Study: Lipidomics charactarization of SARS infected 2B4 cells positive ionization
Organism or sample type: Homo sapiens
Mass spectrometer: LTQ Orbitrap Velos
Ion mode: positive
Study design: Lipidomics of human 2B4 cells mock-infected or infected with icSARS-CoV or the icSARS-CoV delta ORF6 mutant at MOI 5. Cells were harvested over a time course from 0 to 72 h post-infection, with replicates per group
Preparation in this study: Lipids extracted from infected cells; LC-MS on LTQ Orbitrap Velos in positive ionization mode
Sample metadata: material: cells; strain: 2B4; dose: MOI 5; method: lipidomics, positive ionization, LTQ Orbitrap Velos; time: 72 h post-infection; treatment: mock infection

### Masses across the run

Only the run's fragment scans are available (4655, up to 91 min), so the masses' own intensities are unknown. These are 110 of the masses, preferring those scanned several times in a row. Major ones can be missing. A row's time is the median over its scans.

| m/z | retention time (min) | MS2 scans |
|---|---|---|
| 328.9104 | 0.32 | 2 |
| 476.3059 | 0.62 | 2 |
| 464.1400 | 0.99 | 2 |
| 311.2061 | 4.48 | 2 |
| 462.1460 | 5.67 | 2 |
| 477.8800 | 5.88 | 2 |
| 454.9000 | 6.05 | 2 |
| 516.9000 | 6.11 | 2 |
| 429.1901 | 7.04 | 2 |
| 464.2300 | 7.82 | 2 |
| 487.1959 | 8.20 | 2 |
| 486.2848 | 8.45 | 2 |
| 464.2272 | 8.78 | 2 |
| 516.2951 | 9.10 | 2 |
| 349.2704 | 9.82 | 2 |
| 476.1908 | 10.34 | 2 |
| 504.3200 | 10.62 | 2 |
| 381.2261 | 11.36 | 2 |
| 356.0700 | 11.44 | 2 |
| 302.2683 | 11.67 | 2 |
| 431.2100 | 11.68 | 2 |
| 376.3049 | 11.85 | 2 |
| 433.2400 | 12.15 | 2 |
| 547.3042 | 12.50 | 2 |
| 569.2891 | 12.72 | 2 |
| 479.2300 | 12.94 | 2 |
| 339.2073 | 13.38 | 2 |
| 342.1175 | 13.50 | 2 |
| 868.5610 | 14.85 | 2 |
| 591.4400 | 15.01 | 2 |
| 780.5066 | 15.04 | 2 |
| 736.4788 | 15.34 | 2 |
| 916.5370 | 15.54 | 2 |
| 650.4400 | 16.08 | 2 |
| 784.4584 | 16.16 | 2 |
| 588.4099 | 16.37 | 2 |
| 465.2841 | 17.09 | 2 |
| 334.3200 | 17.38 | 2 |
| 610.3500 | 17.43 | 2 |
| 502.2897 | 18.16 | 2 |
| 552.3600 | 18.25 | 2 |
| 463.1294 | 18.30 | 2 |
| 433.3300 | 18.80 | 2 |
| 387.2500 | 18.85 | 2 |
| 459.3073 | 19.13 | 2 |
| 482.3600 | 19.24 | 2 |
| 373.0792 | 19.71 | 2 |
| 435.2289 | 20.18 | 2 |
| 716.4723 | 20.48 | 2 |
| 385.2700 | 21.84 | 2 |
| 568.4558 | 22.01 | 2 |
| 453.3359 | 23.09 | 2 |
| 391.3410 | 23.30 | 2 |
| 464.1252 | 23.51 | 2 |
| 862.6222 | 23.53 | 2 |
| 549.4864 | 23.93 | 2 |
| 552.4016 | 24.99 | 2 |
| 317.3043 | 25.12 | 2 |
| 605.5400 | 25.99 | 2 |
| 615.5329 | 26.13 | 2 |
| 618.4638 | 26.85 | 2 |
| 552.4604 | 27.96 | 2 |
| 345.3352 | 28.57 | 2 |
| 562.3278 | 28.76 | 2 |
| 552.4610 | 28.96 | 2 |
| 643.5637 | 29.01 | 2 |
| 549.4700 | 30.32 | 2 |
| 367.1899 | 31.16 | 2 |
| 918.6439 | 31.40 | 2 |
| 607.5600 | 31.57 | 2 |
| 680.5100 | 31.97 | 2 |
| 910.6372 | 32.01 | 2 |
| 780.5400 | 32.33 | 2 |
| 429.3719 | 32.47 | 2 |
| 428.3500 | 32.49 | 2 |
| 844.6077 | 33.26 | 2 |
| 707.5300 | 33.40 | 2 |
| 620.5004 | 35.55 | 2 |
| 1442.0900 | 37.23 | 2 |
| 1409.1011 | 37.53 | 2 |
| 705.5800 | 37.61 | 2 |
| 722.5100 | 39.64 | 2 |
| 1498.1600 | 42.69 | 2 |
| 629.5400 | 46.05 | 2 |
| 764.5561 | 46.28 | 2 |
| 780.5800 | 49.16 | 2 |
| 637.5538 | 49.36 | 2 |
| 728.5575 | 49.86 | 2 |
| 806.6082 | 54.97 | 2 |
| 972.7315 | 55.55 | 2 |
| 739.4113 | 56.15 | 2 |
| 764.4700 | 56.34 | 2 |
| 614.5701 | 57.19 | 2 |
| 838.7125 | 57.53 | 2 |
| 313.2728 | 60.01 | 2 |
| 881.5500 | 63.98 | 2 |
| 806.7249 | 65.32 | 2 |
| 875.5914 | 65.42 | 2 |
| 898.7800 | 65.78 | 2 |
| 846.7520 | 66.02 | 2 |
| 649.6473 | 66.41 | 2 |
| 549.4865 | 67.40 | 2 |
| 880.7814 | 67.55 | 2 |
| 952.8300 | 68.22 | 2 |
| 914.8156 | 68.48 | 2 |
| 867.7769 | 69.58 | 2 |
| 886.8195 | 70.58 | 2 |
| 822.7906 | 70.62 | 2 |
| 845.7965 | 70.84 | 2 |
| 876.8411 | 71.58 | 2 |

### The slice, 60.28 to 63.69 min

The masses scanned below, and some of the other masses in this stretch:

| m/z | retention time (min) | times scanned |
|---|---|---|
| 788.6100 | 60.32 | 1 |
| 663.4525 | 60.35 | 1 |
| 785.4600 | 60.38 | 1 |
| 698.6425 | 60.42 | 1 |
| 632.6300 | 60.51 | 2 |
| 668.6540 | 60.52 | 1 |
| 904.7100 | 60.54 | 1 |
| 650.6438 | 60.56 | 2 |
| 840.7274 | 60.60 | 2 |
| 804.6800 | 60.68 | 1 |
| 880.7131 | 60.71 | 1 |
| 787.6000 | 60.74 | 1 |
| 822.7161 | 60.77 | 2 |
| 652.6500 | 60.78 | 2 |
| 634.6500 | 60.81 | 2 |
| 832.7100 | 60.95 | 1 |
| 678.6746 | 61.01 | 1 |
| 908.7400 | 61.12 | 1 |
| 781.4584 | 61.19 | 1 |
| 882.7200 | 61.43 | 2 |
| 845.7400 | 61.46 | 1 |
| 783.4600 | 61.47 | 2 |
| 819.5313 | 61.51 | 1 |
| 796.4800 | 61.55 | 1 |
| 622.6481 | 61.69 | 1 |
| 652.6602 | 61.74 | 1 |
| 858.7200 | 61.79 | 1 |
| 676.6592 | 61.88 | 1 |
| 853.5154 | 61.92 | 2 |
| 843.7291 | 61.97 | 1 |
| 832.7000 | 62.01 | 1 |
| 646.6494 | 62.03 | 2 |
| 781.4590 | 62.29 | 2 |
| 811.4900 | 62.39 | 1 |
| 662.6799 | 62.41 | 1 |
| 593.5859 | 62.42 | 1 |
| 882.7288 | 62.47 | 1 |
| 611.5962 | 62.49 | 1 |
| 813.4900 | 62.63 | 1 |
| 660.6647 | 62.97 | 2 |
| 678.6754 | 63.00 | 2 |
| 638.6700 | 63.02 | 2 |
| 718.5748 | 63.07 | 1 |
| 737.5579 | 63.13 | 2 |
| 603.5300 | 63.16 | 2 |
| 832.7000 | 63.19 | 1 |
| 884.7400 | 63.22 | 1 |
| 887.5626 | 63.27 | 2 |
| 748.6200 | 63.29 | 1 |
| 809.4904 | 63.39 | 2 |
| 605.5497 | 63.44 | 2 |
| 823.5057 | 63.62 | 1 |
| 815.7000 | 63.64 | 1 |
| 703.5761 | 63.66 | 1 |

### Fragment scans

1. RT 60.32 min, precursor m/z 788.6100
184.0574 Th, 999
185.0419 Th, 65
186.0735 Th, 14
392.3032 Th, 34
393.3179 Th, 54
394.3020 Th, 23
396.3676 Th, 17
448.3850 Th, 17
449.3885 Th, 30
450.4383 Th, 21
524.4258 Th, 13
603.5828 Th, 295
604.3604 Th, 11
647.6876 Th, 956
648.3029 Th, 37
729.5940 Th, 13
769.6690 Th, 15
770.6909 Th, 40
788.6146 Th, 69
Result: Ion formula probably C44H87NO8P+. A better scan would help confirm this.

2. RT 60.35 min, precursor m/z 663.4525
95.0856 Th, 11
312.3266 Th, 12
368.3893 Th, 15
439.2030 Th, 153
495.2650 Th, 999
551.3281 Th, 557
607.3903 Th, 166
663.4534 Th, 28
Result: Likely Tris(2,4-di-tert-butylphenyl)phosphate, CC(C)(C)c1ccc(OP(=O)(Oc2ccc(C(C)(C)C)cc2C(C)(C)C)Oc2ccc(C(C)(C)C)cc2C(C)(C)C)c(C(C)(C)C)c1 or a close isomer (C42H63O4P, [M+H]+). (p = 0.75). Likely class: Organic phosphoric acids and derivatives.
Ranked candidates for C42H63O4P [M+H]+: Tris(2,4-di-tert-butylphenyl)phosphate, CC(C)(C)c1ccc(OP(=O)(Oc2ccc(C(C)(C)C)cc2C(C)(C)C)Oc2ccc(C(C)(C)C)cc2C(C)(C)C)c(C(C)(C)C)c1 0.40; tris(3,5-ditert-butylphenyl) phosphate, CC(C)(C)c1cc(OP(=O)(Oc2cc(C(C)(C)C)cc(C(C)(C)C)c2)Oc2cc(C(C)(C)C)cc(C(C)(C)C)c2)cc(C(C)(C)C)c1 0.04; not listed 0.56
Fragment ions: 439.2030 = C26H32O4P+; 495.2650 = C30H40O4P+; 551.3281 = C34H48O4P+; 607.3903 = C38H56O4P+ (loss of C4H8); 663.4534 = C42H64O4P+ (precursor)

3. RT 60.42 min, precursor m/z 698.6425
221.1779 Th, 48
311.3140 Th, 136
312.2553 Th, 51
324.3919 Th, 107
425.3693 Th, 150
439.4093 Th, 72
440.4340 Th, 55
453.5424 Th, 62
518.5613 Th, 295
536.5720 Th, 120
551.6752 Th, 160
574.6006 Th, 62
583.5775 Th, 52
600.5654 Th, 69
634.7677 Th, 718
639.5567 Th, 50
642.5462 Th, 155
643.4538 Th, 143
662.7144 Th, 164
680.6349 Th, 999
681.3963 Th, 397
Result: Ion formula probably C46H84NO3+.

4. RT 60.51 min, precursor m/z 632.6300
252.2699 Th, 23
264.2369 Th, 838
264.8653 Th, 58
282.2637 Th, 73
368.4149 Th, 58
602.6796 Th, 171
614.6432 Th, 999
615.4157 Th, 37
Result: Ion formula probably C42H82NO2+. A better scan would help confirm this. Some main peaks are unassigned, so the spectrum may be mixed.

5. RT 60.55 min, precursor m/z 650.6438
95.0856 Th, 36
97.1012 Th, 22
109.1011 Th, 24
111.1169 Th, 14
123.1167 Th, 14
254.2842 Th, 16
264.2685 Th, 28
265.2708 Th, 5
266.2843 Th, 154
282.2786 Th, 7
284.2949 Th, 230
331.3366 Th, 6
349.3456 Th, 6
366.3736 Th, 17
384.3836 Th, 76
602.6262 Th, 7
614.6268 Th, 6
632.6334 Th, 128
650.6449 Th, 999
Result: The ion is C42H84NO3+. (p = 1.00). Likely class: Sphingolipids.
Fragment ions: 95.0856 = C7H11+; 97.1012 = C7H13+; 109.1011 = C8H13+; 111.1169 = C8H15+; 123.1167 = C9H15+; 254.2842 = C17H36N+; 264.2685 = C18H34N+; 266.2843 = C18H36N+; 284.2949 = C18H38NO+; 366.3736 = C24H48NO+; 384.3836 = C24H50NO2+; 632.6334 = C42H82NO2+ (loss of H2O); 650.6449 = C42H84NO3+ (precursor)

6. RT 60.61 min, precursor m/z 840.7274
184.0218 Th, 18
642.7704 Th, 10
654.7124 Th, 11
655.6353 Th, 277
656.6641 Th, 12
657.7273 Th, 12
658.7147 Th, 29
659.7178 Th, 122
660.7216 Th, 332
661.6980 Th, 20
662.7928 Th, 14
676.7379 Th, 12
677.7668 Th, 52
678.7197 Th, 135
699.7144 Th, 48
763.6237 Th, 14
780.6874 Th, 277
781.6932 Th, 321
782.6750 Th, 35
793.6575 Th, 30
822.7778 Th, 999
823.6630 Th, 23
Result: Ion formula probably C50H98NO8+.

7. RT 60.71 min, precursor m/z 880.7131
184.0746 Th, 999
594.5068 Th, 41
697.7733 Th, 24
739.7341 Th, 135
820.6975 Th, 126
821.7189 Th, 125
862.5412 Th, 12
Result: [M+H]+ of PC O-44:4, C52H98NO7P (rule-based lipid annotation).
Fragment ions: 184.0746 = C12H10NO+; 739.7341 = C51H95O2+; 820.6975 = C50H95NO5P+ (loss of C2H4O2)

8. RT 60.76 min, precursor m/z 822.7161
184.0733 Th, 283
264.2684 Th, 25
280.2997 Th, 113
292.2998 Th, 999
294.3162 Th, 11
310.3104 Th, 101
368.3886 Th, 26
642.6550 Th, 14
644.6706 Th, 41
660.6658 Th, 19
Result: A weak lead: HexCer 44:1;O2, C50H97NO8, [M+H-H2O]+. (p = 0.52).
Fragment ions: 280.2997 = C19H38N+; 292.2998 = C20H38N+; 310.3104 = C20H40NO+; 644.6706 = C44H86NO+

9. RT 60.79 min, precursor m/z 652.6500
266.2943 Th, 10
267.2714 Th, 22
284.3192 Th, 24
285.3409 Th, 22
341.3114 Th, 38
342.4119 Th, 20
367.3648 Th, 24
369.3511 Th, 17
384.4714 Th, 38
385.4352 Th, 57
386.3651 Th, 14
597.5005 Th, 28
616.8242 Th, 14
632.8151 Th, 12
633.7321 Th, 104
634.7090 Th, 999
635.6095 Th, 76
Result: Ion formula probably C42H84NO3+. The selected precursor is its M+2 isotope peak.

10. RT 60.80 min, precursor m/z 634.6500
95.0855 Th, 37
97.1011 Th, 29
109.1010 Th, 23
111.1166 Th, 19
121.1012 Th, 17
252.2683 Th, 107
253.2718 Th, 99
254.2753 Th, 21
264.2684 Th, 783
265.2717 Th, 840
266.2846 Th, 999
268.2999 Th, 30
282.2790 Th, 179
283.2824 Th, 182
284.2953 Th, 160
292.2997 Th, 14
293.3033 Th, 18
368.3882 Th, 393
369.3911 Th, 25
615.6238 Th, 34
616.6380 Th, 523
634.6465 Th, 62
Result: Ion formula probably C42H84NO2+. (p = 0.59).
Fragment ions: 252.2683 = C17H34N+; 264.2684 = C18H34N+; 266.2846 = C18H36N+; 282.2790 = C18H36NO+; 284.2953 = C18H38NO+; 368.3882 = C24H50NO+; 616.6380 = C42H82NO+ (loss of H2O); 634.6465 = C42H84NO2+ (precursor)

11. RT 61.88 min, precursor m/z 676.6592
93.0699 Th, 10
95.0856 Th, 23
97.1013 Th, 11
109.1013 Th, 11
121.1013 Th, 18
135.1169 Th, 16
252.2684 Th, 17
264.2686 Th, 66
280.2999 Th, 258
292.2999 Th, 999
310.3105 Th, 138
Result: The ion is C44H86NO3+. (p = 1.00). Likely class: Sphingolipids.
Fragment ions: 264.2686 = C18H34N+; 280.2999 = C19H38N+; 292.2999 = C20H38N+; 310.3105 = C20H40NO+

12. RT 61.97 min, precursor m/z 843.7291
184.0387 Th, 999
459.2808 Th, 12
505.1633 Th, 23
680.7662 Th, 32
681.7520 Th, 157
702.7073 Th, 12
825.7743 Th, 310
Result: Ion formula probably C49H100N2O6P+.

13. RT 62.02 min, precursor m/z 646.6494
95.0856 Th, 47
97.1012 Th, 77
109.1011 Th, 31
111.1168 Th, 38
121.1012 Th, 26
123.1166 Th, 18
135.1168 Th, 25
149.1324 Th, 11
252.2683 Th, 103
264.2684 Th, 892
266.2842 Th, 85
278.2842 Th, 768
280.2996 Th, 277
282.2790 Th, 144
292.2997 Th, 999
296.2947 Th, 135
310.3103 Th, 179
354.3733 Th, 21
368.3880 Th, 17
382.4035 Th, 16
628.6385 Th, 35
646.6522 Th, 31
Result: Cer 43:1;O2, C43H85NO3, [M+H-H2O]+; ceramide by its class-specific fragments.
Fragment ions: 95.0856 = C7H11+; 97.1012 = C7H13+; 252.2683 = C17H34N+; 264.2684 = C18H34N+; 266.2842 = C18H36N+; 278.2842 = C19H36N+; 280.2996 = C19H38N+; 282.2790 = C18H36NO+; 292.2997 = C20H38N+; 296.2947 = C19H38NO+; 310.3103 = C20H40NO+; 646.6522 = C43H84NO2+ (precursor)

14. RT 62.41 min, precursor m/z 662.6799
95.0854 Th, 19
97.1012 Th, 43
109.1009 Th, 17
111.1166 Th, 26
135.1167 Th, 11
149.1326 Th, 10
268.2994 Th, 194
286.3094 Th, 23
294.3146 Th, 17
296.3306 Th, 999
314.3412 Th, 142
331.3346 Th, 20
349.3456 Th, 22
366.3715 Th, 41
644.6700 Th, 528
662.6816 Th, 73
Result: The ion is C44H88NO2+. (p = 0.98).
Fragment ions: 97.1012 = C7H13+; 268.2994 = C18H38N+; 296.3306 = C20H42N+; 314.3412 = C20H44NO+; 366.3715 = C24H48NO+; 644.6700 = C44H86NO+ (loss of H2O); 662.6816 = C44H88NO2+ (precursor)

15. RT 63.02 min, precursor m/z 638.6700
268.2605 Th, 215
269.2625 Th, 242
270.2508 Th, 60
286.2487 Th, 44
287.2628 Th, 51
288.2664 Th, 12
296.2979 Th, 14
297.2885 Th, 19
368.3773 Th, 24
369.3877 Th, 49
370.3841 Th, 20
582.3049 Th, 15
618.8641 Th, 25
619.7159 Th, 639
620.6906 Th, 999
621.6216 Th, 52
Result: Likely inorganic or metal-containing ion. A better scan would help confirm this. (p = 0.66)

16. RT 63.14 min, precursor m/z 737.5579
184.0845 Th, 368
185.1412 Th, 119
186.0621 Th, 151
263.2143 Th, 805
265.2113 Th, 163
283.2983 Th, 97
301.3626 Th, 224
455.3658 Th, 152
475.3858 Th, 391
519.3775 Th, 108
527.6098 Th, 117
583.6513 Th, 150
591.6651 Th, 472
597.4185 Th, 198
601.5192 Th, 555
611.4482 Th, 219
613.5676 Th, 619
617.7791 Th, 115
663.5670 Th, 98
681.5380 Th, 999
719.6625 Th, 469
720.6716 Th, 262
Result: Ion formula probably C42H78N2O6P+. A better scan would help confirm this.

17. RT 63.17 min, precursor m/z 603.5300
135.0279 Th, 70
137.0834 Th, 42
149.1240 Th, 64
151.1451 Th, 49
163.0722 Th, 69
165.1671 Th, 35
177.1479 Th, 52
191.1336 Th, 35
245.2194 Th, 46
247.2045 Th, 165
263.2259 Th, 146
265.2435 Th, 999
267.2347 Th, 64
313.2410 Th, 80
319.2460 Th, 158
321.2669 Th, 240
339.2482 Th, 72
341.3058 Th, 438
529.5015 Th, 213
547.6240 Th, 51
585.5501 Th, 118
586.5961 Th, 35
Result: The ion is C39H71O4+. A better scan would help confirm this.

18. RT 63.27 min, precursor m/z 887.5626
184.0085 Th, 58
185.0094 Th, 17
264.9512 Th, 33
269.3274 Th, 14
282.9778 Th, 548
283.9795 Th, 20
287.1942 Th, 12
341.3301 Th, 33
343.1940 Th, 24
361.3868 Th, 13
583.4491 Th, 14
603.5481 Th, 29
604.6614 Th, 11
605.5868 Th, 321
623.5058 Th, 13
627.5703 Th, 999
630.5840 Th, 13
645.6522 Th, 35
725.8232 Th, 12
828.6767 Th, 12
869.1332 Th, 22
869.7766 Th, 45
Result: C45H85NaO13P+; most likely C45H85O13P as [M+Na]+. No structure assigned. (p = 0.93) Likely class: Glycerophospholipids. A better scan would help confirm this.

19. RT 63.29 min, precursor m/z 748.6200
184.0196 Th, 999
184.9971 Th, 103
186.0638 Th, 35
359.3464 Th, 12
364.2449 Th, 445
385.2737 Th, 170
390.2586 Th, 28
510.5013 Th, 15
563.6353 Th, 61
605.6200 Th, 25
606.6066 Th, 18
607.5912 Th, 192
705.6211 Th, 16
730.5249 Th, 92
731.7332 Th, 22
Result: Ion formula probably C42H87NO7P+. A better scan would help confirm this. Some main peaks are unassigned, so the spectrum may be mixed.

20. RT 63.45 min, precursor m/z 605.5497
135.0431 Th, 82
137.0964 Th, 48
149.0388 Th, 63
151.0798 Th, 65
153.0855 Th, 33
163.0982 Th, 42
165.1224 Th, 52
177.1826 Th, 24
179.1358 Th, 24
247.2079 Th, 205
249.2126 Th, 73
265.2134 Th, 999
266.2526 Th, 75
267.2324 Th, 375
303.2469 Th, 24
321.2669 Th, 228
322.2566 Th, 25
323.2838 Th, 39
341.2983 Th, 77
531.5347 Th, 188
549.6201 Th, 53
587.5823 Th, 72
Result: Ion formula probably C39H73O4+. A better scan would help confirm this.

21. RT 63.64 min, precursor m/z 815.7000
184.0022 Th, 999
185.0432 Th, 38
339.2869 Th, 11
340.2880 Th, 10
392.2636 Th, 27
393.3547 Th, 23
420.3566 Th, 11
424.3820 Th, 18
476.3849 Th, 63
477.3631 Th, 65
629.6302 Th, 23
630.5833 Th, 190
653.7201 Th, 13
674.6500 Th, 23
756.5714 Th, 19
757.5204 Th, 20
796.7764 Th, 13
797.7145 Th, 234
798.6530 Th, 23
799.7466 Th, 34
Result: Ion formula probably C47H96N2O6P+.

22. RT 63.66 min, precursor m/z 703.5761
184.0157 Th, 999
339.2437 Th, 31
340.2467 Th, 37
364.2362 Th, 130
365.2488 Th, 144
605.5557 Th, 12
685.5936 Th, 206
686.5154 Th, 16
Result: Candidate ion formulas, none certain: C39H80N2O6P+ 0.10. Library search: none.

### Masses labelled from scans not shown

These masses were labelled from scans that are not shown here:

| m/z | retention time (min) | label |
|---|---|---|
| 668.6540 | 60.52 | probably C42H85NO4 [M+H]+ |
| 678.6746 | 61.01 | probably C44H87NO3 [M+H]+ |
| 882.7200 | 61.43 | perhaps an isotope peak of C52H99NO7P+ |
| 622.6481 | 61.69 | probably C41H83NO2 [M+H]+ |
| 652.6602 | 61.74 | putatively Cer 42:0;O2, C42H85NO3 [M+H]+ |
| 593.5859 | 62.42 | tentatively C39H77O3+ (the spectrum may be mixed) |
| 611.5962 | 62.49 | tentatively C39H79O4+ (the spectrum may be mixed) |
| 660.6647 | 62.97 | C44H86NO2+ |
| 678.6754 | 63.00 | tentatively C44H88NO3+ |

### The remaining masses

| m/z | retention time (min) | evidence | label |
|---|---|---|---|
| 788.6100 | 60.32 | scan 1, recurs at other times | tentatively C44H87NO8P+ (perhaps background, or a peak's tail) |
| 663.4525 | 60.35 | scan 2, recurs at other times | likely Tris(2,4-di-tert-butylphenyl)phosphate or an isomer, C42H63O4P [M+H]+, usually a lab contaminant (perhaps background, or a peak's tail) |
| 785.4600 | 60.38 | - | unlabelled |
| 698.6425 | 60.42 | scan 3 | tentatively C46H84NO3+ |
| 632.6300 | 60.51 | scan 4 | tentatively C42H82NO2+ (the spectrum may be mixed) |
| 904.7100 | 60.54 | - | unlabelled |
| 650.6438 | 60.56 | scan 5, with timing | probably [M+H-H2O]+ of the molecule that gives 668.6540 (C42H85NO4) |
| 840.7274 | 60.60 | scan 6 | tentatively C50H98NO8+ |
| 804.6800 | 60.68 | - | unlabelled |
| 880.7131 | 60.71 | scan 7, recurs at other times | PC O-44:4, C52H98NO7P [M+H]+ (perhaps background, or a peak's tail) |
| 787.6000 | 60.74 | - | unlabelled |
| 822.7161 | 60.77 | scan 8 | tentatively HexCer 44:1;O2, C50H97NO8 [M+H-H2O]+ |
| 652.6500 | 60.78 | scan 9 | perhaps an isotope peak of C42H84NO3+ |
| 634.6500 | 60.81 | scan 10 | tentatively C42H84NO2+ |
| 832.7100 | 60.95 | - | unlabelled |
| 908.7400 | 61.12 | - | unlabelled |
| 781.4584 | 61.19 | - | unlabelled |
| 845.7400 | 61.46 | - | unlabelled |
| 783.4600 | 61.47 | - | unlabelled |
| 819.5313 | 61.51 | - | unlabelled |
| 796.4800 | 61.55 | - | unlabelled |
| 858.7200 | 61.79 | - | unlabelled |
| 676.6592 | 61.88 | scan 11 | C44H86NO3+ |
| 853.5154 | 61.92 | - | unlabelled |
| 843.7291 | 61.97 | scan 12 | tentatively C49H100N2O6P+ |
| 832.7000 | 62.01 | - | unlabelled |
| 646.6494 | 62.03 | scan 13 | Cer 43:1;O2, C43H85NO3 [M+H-H2O]+ |
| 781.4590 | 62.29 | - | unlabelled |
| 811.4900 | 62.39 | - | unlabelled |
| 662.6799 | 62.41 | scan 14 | C44H88NO2+ |
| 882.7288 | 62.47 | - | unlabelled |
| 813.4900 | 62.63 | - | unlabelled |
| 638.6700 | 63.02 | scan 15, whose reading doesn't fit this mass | unlabelled |
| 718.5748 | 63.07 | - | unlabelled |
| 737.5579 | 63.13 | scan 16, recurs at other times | tentatively C42H78N2O6P+ (perhaps background, or a peak's tail) |
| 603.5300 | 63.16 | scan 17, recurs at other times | probably C39H71O4+ (perhaps background, or a peak's tail) |
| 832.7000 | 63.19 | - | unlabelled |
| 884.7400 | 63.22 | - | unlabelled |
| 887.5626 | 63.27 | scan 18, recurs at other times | probably C45H85O13P [M+Na]+ (perhaps background, or a peak's tail) |
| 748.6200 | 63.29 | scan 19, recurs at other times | tentatively C42H87NO7P+ (the spectrum may be mixed) (perhaps background, or a peak's tail) |
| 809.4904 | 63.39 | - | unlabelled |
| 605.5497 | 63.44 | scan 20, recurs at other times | tentatively C39H73O4+ (perhaps background, or a peak's tail) |
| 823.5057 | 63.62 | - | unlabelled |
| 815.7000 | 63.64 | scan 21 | tentatively C47H96N2O6P+ |
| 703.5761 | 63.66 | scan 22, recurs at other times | unlabelled (perhaps background, or a peak's tail) |

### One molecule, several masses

- At 60.52 min, 2 masses probably come from one molecule, C42H85NO4: 668.6540 [M+H]+ and 650.6438 [M+H-H2O]+.